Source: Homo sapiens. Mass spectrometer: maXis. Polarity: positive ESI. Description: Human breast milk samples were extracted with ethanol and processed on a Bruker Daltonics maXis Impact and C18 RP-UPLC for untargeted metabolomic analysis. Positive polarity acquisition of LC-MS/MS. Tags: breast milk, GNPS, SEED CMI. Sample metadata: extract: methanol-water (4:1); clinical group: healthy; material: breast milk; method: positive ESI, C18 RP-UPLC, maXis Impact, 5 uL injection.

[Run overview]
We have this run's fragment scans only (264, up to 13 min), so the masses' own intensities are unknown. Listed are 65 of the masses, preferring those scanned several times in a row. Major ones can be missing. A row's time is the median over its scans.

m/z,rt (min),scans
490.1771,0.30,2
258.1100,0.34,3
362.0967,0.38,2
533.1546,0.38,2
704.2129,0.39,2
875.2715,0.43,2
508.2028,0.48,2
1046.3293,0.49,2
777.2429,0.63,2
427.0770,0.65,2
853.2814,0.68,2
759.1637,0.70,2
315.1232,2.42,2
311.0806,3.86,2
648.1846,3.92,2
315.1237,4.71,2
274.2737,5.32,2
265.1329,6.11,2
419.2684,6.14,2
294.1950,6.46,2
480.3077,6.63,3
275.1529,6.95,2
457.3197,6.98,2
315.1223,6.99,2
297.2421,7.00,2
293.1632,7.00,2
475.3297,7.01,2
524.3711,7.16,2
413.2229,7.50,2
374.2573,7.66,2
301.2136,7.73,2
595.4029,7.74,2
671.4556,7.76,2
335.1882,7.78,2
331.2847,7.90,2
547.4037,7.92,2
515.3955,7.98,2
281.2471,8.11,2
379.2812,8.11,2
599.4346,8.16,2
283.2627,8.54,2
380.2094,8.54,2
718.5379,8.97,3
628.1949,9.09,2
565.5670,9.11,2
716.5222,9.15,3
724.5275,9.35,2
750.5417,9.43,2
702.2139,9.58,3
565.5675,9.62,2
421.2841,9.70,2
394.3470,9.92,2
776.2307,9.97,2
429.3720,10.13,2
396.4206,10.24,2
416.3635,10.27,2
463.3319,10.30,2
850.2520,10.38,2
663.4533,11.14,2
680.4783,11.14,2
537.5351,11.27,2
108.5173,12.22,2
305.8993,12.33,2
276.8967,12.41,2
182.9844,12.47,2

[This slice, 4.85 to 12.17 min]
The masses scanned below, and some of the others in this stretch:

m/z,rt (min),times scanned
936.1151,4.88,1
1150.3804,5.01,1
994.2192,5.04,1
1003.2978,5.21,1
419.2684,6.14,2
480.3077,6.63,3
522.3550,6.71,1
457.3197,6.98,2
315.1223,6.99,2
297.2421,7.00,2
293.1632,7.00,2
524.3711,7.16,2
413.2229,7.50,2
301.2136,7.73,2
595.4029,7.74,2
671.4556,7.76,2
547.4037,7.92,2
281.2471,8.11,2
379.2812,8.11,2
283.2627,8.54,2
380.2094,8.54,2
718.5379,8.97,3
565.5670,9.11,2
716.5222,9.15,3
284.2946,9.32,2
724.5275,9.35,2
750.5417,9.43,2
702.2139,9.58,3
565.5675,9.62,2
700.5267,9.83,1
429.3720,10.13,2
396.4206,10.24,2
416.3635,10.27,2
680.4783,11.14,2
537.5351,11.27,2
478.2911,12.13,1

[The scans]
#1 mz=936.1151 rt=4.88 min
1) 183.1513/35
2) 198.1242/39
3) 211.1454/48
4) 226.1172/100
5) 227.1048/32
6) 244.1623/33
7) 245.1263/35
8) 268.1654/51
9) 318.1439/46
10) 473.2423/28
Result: No annotation.

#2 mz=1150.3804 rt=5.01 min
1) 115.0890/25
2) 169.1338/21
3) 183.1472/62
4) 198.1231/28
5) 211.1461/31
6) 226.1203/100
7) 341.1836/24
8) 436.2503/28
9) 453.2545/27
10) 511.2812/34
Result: Fragments with one fitting formula: 169.1338 C9H17N2O+.

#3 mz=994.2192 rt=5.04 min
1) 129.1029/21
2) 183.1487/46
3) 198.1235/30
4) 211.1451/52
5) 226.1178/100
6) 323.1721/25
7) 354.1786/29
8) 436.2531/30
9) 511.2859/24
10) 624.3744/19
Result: Fragments with one fitting formula: 129.1029 C6H13N2O+.

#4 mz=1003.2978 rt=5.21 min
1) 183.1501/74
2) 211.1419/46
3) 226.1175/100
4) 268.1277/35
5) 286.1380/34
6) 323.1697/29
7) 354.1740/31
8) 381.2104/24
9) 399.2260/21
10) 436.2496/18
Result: No confident match or formula.

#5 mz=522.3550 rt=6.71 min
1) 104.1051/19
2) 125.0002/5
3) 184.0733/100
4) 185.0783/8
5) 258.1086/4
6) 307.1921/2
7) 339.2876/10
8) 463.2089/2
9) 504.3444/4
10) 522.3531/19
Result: Ion formula C26H53NO7P+; adduct and structure open.
Fragment ions: 125.0002 C2H6O4P+ | 184.0733 C5H15NO4P+ | 339.2876 C21H39O3+ loss of C5H14NO4P | 504.3444 C26H51NO6P+ loss of H2O | 522.3531 precursor

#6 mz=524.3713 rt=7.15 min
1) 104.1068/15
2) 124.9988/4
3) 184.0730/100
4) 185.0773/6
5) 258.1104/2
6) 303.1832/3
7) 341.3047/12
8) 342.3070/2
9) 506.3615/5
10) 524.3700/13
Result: [M+H]+ of LPC 18:0, C26H54NO7P (rule-based lipid annotation).
Fragment ions: 104.1068 C5H14NO+ | 184.0730 C5H15NO4P+ | 341.3047 C21H41O3+ loss of C5H14NO4P | 506.3615 C26H53NO6P+ loss of H2O | 524.3700 precursor

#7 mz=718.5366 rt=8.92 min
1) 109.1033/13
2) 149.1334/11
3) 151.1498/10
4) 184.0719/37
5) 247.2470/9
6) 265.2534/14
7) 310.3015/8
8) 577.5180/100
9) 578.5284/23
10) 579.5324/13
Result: Ion formula C39H77NO8P+; adduct and structure open. Likely class: Glycerophospholipids.
Fragment ions: 149.1334 C11H17+ | 265.2534 C18H33O+ | 577.5180 C37H69O4+ loss of C2H8NO4P | 578.5284 C33H73NO4P+ loss of C6H4O4 | 579.5324 C37H71O4+ loss of C2H6NO4P

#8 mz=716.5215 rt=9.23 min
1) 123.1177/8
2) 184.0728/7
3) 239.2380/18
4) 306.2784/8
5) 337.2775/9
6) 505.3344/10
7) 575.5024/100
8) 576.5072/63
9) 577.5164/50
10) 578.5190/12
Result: Ion formula C39H75NO8P+; adduct and structure open. Likely class: Glycerophospholipids.
Fragment ions: 123.1177 C9H15+ | 184.0728 C5H15NO4P+ | 239.2380 C16H31O+ | 306.2784 C20H36NO+ | 575.5024 C37H67O4+ loss of C2H8NO4P | 577.5164 C37H69O4+ loss of C2H6NO4P

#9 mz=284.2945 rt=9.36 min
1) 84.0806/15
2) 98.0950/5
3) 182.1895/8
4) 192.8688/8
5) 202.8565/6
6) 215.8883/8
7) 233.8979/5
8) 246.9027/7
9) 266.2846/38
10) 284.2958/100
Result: Ion formula C18H38NO+; adduct and structure open.
Fragment ions: 84.0806 C5H10N+ | 182.1895 C12H24N+ loss of C6H14O | 266.2846 C18H36N+ loss of H2O | 284.2958 precursor

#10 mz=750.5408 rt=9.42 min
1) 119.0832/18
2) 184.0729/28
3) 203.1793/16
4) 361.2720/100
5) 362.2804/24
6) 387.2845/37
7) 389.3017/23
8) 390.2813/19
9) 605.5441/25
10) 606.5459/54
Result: Ion formula C43H77NO7P+; adduct and structure open. Likely class: Glycerophospholipids.
Fragment ions: 184.0729 C5H15NO4P+ | 203.1793 C15H23+ | 361.2720 C23H37O3+ | 362.2804 C19H41NO3P+ | 606.5459 C38H72NO4+ loss of C5H5O3P

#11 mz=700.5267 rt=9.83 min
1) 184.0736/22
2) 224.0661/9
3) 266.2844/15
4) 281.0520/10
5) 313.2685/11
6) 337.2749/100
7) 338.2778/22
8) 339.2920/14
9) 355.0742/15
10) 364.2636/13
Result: Ion formula C39H75NO7P+; adduct and structure open. Likely class: Glycerophospholipids.
Fragment ions: 184.0736 C5H15NO4P+ | 266.2844 C18H36N+ | 337.2749 C21H37O3+ | 339.2920 C24H37N+• | 364.2636 C25H34NO+

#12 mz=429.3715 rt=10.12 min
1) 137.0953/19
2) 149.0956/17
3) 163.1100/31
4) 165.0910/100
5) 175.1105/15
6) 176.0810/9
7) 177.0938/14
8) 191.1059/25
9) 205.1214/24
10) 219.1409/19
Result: Ion formula C29H49O2+; adduct and structure open.
Fragment ions: 137.0953 C9H13O+ | 149.0956 C10H13O+ | 165.0910 C10H13O2+ | 191.1059 C12H15O2+ | 205.1214 C13H17O2+

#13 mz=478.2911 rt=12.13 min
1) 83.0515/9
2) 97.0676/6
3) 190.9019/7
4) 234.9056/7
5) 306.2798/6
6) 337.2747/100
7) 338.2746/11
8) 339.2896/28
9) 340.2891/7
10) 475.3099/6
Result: LPE 18:2, C23H44NO7P, [M+H]+; lysophosphatidylethanolamine by its class-specific fragments.
Fragment ions: 306.2798 C20H36NO+ loss of C3H9O6P | 337.2747 C21H37O3+ loss of C2H8NO4P | 339.2896 C21H39O3+ loss of C2H6NO4P

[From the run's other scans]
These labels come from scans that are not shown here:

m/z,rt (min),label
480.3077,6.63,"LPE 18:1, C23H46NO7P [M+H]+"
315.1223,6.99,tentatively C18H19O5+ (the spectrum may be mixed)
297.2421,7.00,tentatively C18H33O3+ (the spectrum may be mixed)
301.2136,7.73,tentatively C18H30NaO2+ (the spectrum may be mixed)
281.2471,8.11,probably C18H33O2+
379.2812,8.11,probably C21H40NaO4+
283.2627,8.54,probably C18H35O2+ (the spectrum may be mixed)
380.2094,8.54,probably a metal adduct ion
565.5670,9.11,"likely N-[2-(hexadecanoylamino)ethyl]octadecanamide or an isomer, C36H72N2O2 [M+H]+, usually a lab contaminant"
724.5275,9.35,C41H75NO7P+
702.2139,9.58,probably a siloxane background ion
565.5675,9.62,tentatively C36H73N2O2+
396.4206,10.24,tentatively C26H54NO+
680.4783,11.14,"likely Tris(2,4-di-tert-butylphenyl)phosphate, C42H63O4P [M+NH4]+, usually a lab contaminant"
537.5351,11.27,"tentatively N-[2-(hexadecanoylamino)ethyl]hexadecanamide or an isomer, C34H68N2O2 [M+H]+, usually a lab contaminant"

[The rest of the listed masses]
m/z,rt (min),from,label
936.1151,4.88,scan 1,not assigned
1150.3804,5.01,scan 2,not assigned
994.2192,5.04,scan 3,not assigned
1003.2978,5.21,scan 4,not assigned
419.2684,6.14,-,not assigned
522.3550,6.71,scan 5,C26H53NO7P+
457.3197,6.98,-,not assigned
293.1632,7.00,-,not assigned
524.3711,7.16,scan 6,"LPC 18:0, C26H54NO7P [M+H]+"
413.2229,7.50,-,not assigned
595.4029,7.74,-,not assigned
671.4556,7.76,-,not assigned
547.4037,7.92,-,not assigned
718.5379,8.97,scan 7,C39H77NO8P+
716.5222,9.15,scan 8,C39H75NO8P+
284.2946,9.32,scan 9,C18H38NO+
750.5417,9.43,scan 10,C43H77NO7P+
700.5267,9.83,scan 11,C39H75NO7P+
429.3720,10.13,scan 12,C29H49O2+
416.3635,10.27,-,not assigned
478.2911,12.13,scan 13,"LPE 18:2, C23H44NO7P [M+H]+"